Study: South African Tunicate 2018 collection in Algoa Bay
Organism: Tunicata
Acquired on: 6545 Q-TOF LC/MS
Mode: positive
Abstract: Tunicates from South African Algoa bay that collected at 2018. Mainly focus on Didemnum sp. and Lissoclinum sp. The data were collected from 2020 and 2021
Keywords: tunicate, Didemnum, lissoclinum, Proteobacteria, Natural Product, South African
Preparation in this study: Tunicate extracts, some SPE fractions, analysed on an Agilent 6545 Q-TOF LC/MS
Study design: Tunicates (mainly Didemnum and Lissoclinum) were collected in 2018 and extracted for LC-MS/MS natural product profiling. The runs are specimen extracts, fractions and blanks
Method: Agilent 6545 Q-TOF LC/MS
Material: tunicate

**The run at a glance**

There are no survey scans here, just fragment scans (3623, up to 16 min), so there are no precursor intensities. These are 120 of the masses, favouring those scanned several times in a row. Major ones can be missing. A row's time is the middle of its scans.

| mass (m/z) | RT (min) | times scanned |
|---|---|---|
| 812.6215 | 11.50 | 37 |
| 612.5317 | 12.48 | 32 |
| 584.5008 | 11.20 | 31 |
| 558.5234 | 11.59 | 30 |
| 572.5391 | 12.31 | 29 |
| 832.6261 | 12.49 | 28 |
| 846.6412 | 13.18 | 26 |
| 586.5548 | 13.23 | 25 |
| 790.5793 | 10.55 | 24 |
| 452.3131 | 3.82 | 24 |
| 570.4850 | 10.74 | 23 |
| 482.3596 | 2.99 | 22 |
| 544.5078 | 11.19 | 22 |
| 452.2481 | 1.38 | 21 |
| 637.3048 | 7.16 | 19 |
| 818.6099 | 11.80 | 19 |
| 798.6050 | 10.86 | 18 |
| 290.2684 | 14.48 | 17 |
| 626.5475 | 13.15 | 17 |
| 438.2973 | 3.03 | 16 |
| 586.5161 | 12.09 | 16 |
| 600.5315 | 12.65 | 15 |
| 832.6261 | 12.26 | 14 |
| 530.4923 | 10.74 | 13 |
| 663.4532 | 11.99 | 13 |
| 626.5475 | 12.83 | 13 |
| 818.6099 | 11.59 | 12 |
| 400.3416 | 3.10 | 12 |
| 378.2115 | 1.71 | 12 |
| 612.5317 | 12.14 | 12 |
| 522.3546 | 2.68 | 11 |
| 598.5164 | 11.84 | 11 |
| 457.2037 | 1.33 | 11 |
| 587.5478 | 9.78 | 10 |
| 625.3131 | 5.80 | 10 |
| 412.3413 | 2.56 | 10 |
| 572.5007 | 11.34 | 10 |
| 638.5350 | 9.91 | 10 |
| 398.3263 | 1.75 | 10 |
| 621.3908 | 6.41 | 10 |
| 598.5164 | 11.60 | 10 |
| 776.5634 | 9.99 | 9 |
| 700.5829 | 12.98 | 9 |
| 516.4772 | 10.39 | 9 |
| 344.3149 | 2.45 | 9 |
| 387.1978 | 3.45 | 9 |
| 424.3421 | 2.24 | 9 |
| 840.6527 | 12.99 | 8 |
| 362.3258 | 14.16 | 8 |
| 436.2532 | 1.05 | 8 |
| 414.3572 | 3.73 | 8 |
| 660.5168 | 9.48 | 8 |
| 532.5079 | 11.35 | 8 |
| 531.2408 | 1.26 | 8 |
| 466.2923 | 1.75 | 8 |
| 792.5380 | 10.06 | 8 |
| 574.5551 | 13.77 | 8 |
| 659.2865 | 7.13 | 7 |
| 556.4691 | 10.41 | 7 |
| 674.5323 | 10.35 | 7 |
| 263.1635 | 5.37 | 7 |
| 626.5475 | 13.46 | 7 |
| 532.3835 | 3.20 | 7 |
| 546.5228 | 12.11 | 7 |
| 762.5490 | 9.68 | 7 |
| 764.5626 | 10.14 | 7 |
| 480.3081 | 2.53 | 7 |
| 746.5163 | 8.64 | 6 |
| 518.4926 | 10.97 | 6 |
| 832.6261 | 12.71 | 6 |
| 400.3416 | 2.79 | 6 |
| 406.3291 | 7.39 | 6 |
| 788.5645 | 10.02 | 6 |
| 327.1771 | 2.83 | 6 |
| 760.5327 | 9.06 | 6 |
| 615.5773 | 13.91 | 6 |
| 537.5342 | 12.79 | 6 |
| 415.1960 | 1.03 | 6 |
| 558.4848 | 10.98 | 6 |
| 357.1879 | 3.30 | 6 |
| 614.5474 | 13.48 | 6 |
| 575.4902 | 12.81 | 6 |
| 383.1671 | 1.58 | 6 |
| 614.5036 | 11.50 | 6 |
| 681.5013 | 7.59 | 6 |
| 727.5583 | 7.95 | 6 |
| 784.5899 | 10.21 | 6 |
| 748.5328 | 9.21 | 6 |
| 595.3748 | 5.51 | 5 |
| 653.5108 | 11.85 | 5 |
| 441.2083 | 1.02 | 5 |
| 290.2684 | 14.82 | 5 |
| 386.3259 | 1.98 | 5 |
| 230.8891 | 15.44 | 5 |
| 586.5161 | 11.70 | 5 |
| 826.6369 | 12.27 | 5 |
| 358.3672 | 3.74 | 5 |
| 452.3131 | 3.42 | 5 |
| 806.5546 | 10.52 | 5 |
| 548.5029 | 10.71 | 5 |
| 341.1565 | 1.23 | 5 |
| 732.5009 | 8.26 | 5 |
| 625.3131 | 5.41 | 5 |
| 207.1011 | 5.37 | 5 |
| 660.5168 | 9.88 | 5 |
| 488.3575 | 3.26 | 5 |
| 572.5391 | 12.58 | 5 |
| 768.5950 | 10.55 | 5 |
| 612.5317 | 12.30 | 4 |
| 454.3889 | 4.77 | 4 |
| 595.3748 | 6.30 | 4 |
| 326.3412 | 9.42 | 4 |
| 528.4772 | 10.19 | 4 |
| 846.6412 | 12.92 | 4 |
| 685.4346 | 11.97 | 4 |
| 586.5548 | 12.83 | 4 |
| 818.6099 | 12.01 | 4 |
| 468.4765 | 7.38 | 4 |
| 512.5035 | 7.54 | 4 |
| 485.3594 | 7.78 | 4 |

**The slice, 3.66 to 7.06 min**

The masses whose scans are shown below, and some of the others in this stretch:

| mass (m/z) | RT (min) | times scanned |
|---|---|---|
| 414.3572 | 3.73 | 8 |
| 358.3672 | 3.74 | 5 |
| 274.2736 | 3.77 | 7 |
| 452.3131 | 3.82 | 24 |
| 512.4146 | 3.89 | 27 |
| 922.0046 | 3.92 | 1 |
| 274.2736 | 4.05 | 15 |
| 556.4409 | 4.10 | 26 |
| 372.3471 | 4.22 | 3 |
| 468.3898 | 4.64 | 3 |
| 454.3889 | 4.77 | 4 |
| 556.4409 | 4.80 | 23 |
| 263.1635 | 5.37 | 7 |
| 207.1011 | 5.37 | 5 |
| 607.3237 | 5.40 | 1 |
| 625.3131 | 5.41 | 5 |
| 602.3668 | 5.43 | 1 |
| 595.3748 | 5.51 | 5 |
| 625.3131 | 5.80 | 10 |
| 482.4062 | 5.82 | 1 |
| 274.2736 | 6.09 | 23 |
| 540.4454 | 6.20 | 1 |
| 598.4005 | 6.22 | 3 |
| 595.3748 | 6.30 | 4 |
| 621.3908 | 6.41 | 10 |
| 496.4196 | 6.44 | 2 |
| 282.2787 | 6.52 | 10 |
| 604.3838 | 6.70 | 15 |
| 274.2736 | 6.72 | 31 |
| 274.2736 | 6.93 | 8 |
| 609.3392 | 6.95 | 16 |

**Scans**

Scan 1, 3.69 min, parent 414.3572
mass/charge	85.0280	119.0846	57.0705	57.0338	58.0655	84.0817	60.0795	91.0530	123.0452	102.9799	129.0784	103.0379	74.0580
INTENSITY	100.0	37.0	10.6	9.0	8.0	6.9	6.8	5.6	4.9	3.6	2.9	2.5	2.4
The ion is C24H48NO4+. Estimated probability 0.99.
Peak formulas, by exact mass: m/z 57.0338 C3H5O+; m/z 57.0705 C4H9+; m/z 58.0655 C3H8N+; m/z 85.0280 C4H5O2+; m/z 119.0846 C9H11+

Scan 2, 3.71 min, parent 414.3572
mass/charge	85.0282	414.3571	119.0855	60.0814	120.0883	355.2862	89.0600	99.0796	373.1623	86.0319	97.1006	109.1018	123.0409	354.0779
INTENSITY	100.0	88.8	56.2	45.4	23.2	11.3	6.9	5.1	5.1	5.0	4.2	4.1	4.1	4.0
Lipid: CAR 17:0 (C24H47NO4, [M+H]+).
Peak formulas, by exact mass: m/z 60.0814 C3H10N+; m/z 85.0282 C4H5O2+; m/z 97.1006 C7H13+; m/z 99.0796 C6H11O+; m/z 109.1018 C8H13+; m/z 119.0855 C9H11+; m/z 414.3571 C24H48NO4+ (precursor)

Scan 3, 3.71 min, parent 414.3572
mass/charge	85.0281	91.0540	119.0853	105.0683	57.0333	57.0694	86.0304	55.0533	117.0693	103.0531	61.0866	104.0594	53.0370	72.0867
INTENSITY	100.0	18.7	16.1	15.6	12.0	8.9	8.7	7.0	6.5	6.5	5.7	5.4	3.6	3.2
The ion is C24H48NO4+. Estimated probability 0.99. Class: Fatty Acyls.
Peak formulas, by exact mass: m/z 55.0533 C4H7+; m/z 57.0333 C3H5O+; m/z 57.0694 C4H9+; m/z 85.0281 C4H5O2+; m/z 91.0540 C7H7+; m/z 117.0693 C9H9+; m/z 119.0853 C9H11+

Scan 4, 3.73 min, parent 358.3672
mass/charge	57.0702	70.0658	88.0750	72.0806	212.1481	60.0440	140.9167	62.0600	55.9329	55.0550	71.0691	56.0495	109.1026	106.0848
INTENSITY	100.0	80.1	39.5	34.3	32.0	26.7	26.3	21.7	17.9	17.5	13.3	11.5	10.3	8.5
The ion is C22H48NO2+. Estimated probability 0.95.
Peak formulas, by exact mass: m/z 55.0550 C4H7+; m/z 56.0495 C3H6N+; m/z 57.0702 C4H9+; m/z 60.0440 C2H6NO+; m/z 62.0600 C2H8NO+; m/z 70.0658 C4H8N+; m/z 72.0806 C4H10N+; m/z 88.0750 C4H10NO+

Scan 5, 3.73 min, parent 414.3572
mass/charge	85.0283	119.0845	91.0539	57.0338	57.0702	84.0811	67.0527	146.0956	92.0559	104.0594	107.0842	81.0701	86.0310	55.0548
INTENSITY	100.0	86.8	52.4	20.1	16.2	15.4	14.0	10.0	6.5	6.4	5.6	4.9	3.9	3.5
The ion is C24H48NO4+. Estimated probability 0.99.
Peak formulas, by exact mass: m/z 57.0338 C3H5O+; m/z 57.0702 C4H9+; m/z 81.0701 C6H9+; m/z 84.0811 C5H10N+; m/z 85.0283 C4H5O2+; m/z 91.0539 C7H7+; m/z 119.0845 C9H11+; m/z 146.0956 C10H12N+

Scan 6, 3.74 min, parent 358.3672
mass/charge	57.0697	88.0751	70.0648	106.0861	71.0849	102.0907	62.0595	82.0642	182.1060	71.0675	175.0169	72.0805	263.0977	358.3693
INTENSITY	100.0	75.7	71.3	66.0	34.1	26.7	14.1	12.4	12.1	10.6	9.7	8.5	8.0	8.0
The ion is C22H48NO2+. Estimated probability 1.00.
Peak formulas, by exact mass: m/z 57.0697 C4H9+; m/z 71.0849 C5H11+; m/z 358.3693 C22H48NO2+ (precursor)

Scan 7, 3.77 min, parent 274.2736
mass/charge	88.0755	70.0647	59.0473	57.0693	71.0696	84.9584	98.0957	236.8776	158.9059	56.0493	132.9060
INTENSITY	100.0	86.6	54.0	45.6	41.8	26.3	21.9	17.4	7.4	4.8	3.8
The ion is C16H36NO2+. Estimated probability 0.99.
Candidates, with the chance of each: Lauryldiethanolamine, CCCCCCCCCCCCN(CCO)CCO as [M+H]+ 20%; 2-[2-ethyldecyl(2-hydroxyethyl)amino]ethanol, CCCCCCCCC(CC)CN(CCO)CCO as [M+H]+ 5%; Palmitic acid, CCCCCCCCCCCCCCCC(=O)O as [M+NH4]+ 4%; none of these 71%
Peak formulas, by exact mass: m/z 56.0493 C3H6N+; m/z 57.0693 C4H9+; m/z 70.0647 C4H8N+; m/z 88.0755 C4H10NO+; m/z 98.0957 C6H12N+

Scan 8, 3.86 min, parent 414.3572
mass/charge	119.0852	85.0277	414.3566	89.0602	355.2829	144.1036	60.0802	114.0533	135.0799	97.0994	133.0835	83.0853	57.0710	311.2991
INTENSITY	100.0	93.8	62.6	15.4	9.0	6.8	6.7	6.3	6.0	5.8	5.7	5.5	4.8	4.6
Level 3: CAR 17:0 | C24H47NO4 | [M+H]+.
Peak formulas, by exact mass: m/z 60.0802 C3H10N+; m/z 83.0853 C6H11+; m/z 85.0277 C4H5O2+; m/z 119.0852 C9H11+; m/z 135.0799 C9H11O+; m/z 355.2829 C21H39O4+ loss of C3H9N; m/z 414.3566 C24H48NO4+ (precursor)

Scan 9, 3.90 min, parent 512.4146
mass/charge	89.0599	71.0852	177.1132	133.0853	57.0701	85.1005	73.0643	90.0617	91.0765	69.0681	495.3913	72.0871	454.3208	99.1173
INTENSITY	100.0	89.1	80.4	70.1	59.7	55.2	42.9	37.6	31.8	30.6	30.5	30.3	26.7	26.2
Likely formula C26H54O8 ([M+NH4]+, ion C26H58NO8+). Estimated probability 0.94. Class: Organooxygen compounds.
Candidates for C26H54O8 [M+NH4]+, with the chance of each: Dodecylheptaglycol, CCCCCCCCCCCCOCCOCCOCCOCCOCCOCCOCCO 53%; none of these 47%
Peak formulas, by exact mass: m/z 57.0701 C4H9+; m/z 71.0852 C5H11+; m/z 73.0643 C4H9O+; m/z 85.1005 C6H13+; m/z 89.0599 C4H9O2+; m/z 99.1173 C7H15+; m/z 133.0853 C6H13O3+; m/z 495.3913 C26H55O8+ loss of NH3

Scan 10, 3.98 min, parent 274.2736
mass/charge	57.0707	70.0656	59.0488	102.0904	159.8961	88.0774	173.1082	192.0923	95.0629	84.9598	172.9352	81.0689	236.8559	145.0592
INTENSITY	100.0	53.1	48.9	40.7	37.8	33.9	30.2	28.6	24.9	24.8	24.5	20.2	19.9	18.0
Likely formula C16H35NO2 ([M+H]+, ion C16H36NO2+). Estimated probability 0.92.
Candidates, with the chance of each: Lauryldiethanolamine, CCCCCCCCCCCCN(CCO)CCO as [M+H]+ 44%; Palmitic acid, CCCCCCCCCCCCCCCC(=O)O as [M+NH4]+ 9%; none of these 47%
Peak formulas, by exact mass: m/z 57.0707 C4H9+; m/z 59.0488 C3H7O+; m/z 70.0656 C4H8N+; m/z 81.0689 C6H9+; m/z 102.0904 C5H12NO+

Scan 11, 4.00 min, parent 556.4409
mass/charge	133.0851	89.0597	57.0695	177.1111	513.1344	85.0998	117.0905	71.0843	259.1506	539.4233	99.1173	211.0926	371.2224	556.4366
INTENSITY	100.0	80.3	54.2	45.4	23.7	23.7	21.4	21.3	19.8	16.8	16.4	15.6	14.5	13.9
Likely formula C28H58O9 ([M+NH4]+, ion C28H62NO9+). Estimated probability 1.00.
Candidates for C28H58O9 [M+NH4]+, with the chance of each: Octaethylene glycol monododecyl ether, CCCCCCCCCCCCOCCOCCOCCOCCOCCOCCOCCOCCO 50%; CCCCCCOCCOCCOCCOCCOCCOCCOCCOCCOCCCCCC 4%; none of these 46%
Peak formulas, by exact mass: m/z 57.0695 C4H9+; m/z 89.0597 C4H9O2+; m/z 99.1173 C7H15+; m/z 117.0905 C6H13O2+; m/z 133.0851 C6H13O3+; m/z 177.1111 C8H17O4+; m/z 556.4366 C28H62NO9+ (precursor)

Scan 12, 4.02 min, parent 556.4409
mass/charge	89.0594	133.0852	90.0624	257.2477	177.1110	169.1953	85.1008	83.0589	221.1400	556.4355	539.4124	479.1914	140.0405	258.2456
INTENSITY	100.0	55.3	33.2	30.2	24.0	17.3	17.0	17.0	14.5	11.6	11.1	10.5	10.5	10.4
Likely formula C28H58O9 ([M+NH4]+, ion C28H62NO9+). Estimated probability 0.99. Class: Organooxygen compounds.
Candidates for C28H58O9 [M+NH4]+, with the chance of each: Octaethylene glycol monododecyl ether, CCCCCCCCCCCCOCCOCCOCCOCCOCCOCCOCCOCCO 50%; CCCCCCOCCOCCOCCOCCOCCOCCOCCOCCOCCCCCC 8%; none of these 42%
Peak formulas, by exact mass: m/z 85.1008 C6H13+; m/z 89.0594 C4H9O2+; m/z 133.0852 C6H13O3+; m/z 169.1953 C12H25+; m/z 177.1110 C8H17O4+; m/z 221.1400 C13H19NO2+•; m/z 257.2477 C16H33O2+; m/z 539.4124 C28H59O9+ loss of NH3; m/z 556.4355 C28H62NO9+ (precursor)

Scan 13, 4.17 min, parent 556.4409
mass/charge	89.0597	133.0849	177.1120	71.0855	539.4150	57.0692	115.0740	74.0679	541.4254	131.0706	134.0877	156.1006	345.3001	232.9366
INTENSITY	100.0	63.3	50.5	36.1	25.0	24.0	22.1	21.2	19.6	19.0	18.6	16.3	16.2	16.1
Likely formula C28H58O9 ([M+NH4]+, ion C28H62NO9+). Estimated probability 1.00.
Candidates for C28H58O9 [M+NH4]+, with the chance of each: Octaethylene glycol monododecyl ether, CCCCCCCCCCCCOCCOCCOCCOCCOCCOCCOCCOCCO 50%; CCCCCCOCCOCCOCCOCCOCCOCCOCCOCCOCCCCCC 3%; none of these 47%
Peak formulas, by exact mass: m/z 57.0692 C4H9+; m/z 71.0855 C5H11+; m/z 89.0597 C4H9O2+; m/z 131.0706 C6H11O3+; m/z 133.0849 C6H13O3+; m/z 177.1120 C8H17O4+; m/z 539.4150 C28H59O9+ loss of NH3

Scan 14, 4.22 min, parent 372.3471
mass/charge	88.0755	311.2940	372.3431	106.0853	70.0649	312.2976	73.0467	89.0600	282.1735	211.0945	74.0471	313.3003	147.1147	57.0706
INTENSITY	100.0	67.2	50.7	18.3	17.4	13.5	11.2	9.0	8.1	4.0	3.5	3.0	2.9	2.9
Tentative formulas, best first: C22H46NO3+, score 0.78. Top candidate: [M+H]+ of C22H45NO3. Under C22H46NO3+: fragment formulas: 311.2940 C20H39O2+, 106.0853 C4H12NO2+, 88.0755 C4H10NO+, 70.0649 C4H8N+. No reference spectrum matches.

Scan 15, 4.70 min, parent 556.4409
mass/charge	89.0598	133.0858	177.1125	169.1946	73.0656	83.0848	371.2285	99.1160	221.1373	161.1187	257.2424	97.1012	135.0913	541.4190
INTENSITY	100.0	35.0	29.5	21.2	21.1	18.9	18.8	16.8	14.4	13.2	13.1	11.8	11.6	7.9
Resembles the [M+NH4]+ spectrum of Polidocanol (CCCCCCCCCCCCOCCOCCOCCOCCOCCOCCOCCOCCOCCO, m/z 600.4681); the precursor differs by -C2H4O. (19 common, 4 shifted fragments) Likely C28H58O9, observed as [M+NH4]+. Treat the relationship as a lead only.
Peak formulas, by exact mass: m/z 73.0656 C4H9O+; m/z 83.0848 C6H11+; m/z 89.0598 C4H9O2+; m/z 97.1012 C7H13+; m/z 99.1160 C7H15+; m/z 133.0858 C6H13O3+; m/z 169.1946 C12H25+; m/z 177.1125 C8H17O4+; m/z 221.1373 C10H21O5+; m/z 371.2285 C16H35O9+

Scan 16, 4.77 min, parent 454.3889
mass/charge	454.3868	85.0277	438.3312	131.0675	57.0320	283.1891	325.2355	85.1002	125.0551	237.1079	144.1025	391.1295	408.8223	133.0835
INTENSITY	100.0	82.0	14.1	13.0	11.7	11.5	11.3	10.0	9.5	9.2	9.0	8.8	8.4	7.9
acylcarnitine; CAR 20:1; C27H51NO4; [M+H]+.
Peak formulas, by exact mass: m/z 85.0277 C4H5O2+; m/z 85.1002 C6H13+; m/z 144.1025 C7H14NO2+; m/z 283.1891 C16H27O4+; m/z 325.2355 C19H33O4+; m/z 454.3868 C27H52NO4+ (precursor)

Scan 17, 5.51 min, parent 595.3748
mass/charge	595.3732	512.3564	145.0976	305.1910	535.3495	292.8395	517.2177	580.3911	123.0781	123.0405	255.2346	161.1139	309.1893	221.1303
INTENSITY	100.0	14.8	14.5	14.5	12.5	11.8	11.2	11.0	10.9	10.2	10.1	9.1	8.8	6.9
Best ion formula, uncertain: C38H52NaO4+. A better scan would help confirm this.

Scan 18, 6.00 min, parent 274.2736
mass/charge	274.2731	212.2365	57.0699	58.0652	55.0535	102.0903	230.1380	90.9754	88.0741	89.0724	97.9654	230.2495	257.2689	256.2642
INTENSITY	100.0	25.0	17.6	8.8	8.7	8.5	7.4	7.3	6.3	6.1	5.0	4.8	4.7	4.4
The ion is C16H36NO2+. Estimated probability 1.00.
Peak formulas, by exact mass: m/z 55.0535 C4H7+; m/z 57.0699 C4H9+; m/z 58.0652 C3H8N+; m/z 102.0903 C5H12NO+; m/z 212.2365 C14H30N+ loss of C2H6O2; m/z 256.2642 C16H34NO+ loss of H2O; m/z 274.2731 C16H36NO2+ (precursor)

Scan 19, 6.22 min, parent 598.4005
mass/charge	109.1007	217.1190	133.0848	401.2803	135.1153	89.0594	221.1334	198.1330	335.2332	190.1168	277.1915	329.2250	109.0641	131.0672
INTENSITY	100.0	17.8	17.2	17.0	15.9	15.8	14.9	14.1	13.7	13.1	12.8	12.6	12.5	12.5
Fragments with one fitting formula: 109.1007 C8H13+, 89.0594 C4H9O2+. Possible markers: 89.0594 (polyethylene glycol unit). No formula scored well. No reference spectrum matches.

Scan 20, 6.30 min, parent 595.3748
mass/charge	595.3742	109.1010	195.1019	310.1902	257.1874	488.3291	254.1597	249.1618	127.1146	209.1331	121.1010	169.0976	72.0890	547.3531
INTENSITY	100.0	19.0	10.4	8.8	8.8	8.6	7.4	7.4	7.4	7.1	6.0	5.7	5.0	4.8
Fragments with one fitting formula: 121.1010 C9H13+, 109.1010 C8H13+. No formula scored well. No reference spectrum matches.

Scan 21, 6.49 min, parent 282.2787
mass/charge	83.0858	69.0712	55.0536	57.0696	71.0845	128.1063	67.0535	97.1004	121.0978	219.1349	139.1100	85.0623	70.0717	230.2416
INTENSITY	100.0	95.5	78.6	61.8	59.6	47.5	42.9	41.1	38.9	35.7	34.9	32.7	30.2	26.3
The ion is C18H36NO+. Estimated probability 1.00.
Peak formulas, by exact mass: m/z 55.0536 C4H7+; m/z 57.0696 C4H9+; m/z 67.0535 C5H7+; m/z 71.0845 C5H11+; m/z 83.0858 C6H11+; m/z 97.1004 C7H13+; m/z 128.1063 C7H14NO+

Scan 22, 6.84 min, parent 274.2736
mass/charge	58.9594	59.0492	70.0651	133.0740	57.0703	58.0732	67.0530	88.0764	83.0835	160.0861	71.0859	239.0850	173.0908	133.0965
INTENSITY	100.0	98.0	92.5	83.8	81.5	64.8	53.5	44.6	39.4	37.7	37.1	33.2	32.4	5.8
Likely formula C16H35NO2 ([M+H]+, ion C16H36NO2+).

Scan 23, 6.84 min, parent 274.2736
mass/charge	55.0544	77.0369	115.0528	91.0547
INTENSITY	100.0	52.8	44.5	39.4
The ion is C16H36NO2+. A better scan would help confirm this.

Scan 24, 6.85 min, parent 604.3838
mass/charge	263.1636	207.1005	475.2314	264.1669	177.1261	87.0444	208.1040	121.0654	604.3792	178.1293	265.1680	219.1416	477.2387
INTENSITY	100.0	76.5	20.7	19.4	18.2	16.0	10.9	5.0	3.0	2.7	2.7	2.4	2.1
Likely Cc1cc(CCC(=O)OCCOCCOCCOC(=O)CCc2cc(C)c(O)c(C(C)(C)C)c2)cc(C(C)(C)C)c1O (C34H50O8, [M+NH4]+). Estimated probability 0.74.
Candidates for C34H50O8 [M+NH4]+, with the chance of each: Cc1cc(CCC(=O)OCCOCCOCCOC(=O)CCc2cc(C)c(O)c(C(C)(C)C)c2)cc(C(C)(C)C)c1O 74%; Cc1cc(O)c(C(C)(C)C)cc1CCC(=O)OCCOCCOCCOC(=O)CCc1cc(C(C)(C)C)c(O)cc1C 5%; none of these 21%
Peak formulas, by exact mass: m/z 87.0444 C4H7O2+; m/z 121.0654 C8H9O+; m/z 207.1005 C12H15O3+; m/z 263.1636 C16H23O3+ (*CCOC(=O)CCc1cc(C)c(O)c(C(C)(C)C)c1); m/z 475.2314 C26H35O8+; m/z 604.3792 C34H54NO8+ (precursor)

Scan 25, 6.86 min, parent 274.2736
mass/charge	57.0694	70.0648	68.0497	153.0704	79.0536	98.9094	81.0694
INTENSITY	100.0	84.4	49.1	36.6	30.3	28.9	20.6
Tentatively Lauryldiethanolamine, CCCCCCCCCCCCN(CCO)CCO or a related isomer (C16H35NO2, [M+H]+). Estimated probability 0.52.
Candidates, with the chance of each: Lauryldiethanolamine, CCCCCCCCCCCCN(CCO)CCO as [M+H]+ 47%; Ethyl myristate, CCCCCCCCCCCCCC(=O)OCC as [M+NH4]+ 6%; none of these 47%
Peak formulas, by exact mass: m/z 57.0694 C4H9+; m/z 68.0497 C4H6N+; m/z 70.0648 C4H8N+; m/z 79.0536 C6H7+; m/z 81.0694 C6H9+

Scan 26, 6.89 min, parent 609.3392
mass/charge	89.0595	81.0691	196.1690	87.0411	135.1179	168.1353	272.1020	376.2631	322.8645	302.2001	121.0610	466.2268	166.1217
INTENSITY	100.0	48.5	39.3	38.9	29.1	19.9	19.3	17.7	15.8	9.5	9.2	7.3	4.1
Best ion formula, uncertain: C34H50NaO8+. A better scan would help confirm this. Estimated probability 0.74.
Peak formulas, by exact mass: m/z 81.0691 C6H9+; m/z 272.1020 C14H17NaO4+•

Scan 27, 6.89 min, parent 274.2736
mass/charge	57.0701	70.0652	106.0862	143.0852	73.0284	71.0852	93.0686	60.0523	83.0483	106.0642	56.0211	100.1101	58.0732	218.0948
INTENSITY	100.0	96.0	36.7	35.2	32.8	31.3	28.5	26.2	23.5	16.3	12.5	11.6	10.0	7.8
Likely formula C16H35NO2 ([M+H]+, ion C16H36NO2+). Estimated probability 0.81. Class: Fatty Acyls.
Candidates, with the chance of each: Lauryldiethanolamine, CCCCCCCCCCCCN(CCO)CCO as [M+H]+ 17%; Ethyl myristate, CCCCCCCCCCCCCC(=O)OCC as [M+NH4]+ 7%; none of these 76%
Peak formulas, by exact mass: m/z 57.0701 C4H9+; m/z 70.0652 C4H8N+; m/z 71.0852 C5H11+; m/z 73.0284 C3H5O2+; m/z 83.0483 C5H7O+; m/z 106.0862 C4H12NO2+

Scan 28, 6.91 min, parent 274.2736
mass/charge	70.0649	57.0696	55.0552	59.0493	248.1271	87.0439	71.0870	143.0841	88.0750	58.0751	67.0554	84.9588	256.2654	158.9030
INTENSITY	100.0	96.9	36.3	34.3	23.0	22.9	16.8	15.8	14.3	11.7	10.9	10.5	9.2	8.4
Tentatively Lauryldiethanolamine, CCCCCCCCCCCCN(CCO)CCO or a related isomer (C16H35NO2, [M+H]+). Estimated probability 0.62. Class: Organonitrogen compounds. A better scan would help confirm this.
Candidates, with the chance of each: Lauryldiethanolamine, CCCCCCCCCCCCN(CCO)CCO as [M+H]+ 48%; Palmitic acid, CCCCCCCCCCCCCCCC(=O)O as [M+NH4]+ 8%; Methyl pentadecanoate, CCCCCCCCCCCCCCC(=O)OC as [M+NH4]+ 3%; none of these 41%
Peak formulas, by exact mass: m/z 55.0552 C4H7+; m/z 57.0696 C4H9+; m/z 59.0493 C3H7O+; m/z 70.0649 C4H8N+; m/z 87.0439 C4H7O2+; m/z 88.0750 C4H10NO+

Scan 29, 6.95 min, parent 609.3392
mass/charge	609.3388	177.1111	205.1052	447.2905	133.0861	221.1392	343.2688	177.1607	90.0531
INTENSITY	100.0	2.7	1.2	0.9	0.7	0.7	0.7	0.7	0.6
Best ion formula, uncertain: C34H50NaO8+. A better scan would help confirm this. Estimated probability 0.75.

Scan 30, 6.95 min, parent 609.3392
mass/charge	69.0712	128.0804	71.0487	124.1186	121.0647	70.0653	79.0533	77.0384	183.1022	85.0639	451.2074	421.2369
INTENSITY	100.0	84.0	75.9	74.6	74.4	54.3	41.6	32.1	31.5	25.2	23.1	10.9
Fragments with one fitting formula: 79.0533 C6H7+, 77.0384 C6H5+, 70.0653 C4H8N+. Possible markers: 70.0653 (proline immonium). No formula scored well. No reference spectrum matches.

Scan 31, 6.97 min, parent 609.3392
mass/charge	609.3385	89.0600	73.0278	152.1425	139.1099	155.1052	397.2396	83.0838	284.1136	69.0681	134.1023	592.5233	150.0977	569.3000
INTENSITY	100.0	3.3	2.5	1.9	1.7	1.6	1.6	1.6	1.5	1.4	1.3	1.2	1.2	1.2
Best ion formula, uncertain: C34H50NaO8+. A better scan would help confirm this.

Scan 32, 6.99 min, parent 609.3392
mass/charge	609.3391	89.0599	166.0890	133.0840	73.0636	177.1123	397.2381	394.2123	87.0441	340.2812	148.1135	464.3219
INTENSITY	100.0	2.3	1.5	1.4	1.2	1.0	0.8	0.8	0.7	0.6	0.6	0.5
Best ion formula, uncertain: C34H50NaO8+. A better scan would help confirm this.

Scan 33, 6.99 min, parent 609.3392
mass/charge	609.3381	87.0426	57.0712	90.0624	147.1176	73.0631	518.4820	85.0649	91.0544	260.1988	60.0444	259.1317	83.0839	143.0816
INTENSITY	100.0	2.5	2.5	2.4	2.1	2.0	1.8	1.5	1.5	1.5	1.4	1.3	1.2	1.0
Best ion formula, uncertain: C34H50NaO8+. A better scan would help confirm this.

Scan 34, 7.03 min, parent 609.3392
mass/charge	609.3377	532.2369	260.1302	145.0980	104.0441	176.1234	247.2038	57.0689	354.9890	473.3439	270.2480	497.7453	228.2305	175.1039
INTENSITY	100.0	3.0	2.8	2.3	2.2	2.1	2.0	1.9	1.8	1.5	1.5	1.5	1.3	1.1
Best ion formula, uncertain: C34H50NaO8+. A better scan would help confirm this.

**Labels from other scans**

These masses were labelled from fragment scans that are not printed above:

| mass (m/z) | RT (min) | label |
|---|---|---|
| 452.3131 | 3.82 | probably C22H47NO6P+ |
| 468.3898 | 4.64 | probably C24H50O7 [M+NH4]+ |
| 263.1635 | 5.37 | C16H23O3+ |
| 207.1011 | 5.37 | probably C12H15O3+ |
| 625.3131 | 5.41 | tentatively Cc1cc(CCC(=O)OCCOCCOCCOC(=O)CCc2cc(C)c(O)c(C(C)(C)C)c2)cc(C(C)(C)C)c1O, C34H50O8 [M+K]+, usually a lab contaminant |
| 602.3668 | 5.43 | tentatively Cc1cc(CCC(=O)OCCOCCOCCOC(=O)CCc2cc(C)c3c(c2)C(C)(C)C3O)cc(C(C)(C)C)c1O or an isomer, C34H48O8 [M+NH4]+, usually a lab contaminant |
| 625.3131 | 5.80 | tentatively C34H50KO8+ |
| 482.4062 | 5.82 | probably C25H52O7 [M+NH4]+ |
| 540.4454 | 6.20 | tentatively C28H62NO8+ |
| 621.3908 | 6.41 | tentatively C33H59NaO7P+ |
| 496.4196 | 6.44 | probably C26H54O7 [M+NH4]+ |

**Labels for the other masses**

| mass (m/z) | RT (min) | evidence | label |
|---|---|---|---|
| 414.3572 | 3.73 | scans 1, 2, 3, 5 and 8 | CAR 17:0, C24H47NO4 [M+H]+ |
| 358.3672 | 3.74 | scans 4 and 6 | C22H48NO2+ |
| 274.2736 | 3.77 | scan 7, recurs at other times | C16H36NO2+ (perhaps background, or a peak's tail) |
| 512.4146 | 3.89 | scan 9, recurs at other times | probably C26H54O8 [M+NH4]+ (perhaps background, or a peak's tail) |
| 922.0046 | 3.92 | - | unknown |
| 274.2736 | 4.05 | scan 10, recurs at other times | probably C16H35NO2 [M+H]+ (perhaps background, or a peak's tail) |
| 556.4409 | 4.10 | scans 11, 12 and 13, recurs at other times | probably C28H58O9 [M+NH4]+ (perhaps background, or a peak's tail) |
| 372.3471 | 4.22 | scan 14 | unknown |
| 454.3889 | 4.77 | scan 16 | CAR 20:1, C27H51NO4 [M+H]+ |
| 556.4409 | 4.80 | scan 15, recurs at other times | probably C28H58O9 [M+NH4]+ (perhaps background, or a peak's tail) |
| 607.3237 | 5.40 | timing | probably [M+Na]+ of the molecule that gives 602.3668 (C34H48O8), usually a lab contaminant |
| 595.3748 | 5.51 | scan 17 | tentatively C38H52NaO4+ |
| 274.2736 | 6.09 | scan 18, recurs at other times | C16H36NO2+ (perhaps background, or a peak's tail) |
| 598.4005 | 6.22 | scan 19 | unknown |
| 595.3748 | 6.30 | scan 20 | unknown |
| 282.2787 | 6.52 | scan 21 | C18H36NO+ |
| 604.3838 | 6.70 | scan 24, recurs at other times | likely Cc1cc(CCC(=O)OCCOCCOCCOC(=O)CCc2cc(C)c(O)c(C(C)(C)C)c2)cc(C(C)(C)C)c1O, C34H50O8 [M+NH4]+, usually a lab contaminant (perhaps background, or a peak's tail) |
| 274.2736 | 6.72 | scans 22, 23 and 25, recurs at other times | tentatively Lauryldiethanolamine or an isomer, C16H35NO2 [M+H]+, usually a lab contaminant (perhaps background, or a peak's tail) |
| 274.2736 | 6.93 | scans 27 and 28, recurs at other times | tentatively Lauryldiethanolamine or an isomer, C16H35NO2 [M+H]+, usually a lab contaminant (perhaps background, or a peak's tail) |
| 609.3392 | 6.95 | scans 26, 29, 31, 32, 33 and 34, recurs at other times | tentatively C34H50NaO8+ (perhaps background, or a peak's tail) |

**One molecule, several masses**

- At 5.43 min, 2 masses probably come from one molecule, tentatively Cc1cc(CCC(=O)OCCOCCOCCOC(=O)CCc2cc(C)c3c(c2)C(C)(C)C3O)cc(C(C)(C)C)c1O or an isomer (C34H48O8), usually a lab contaminant: 602.3668 [M+NH4]+ and 607.3237 [M+Na]+.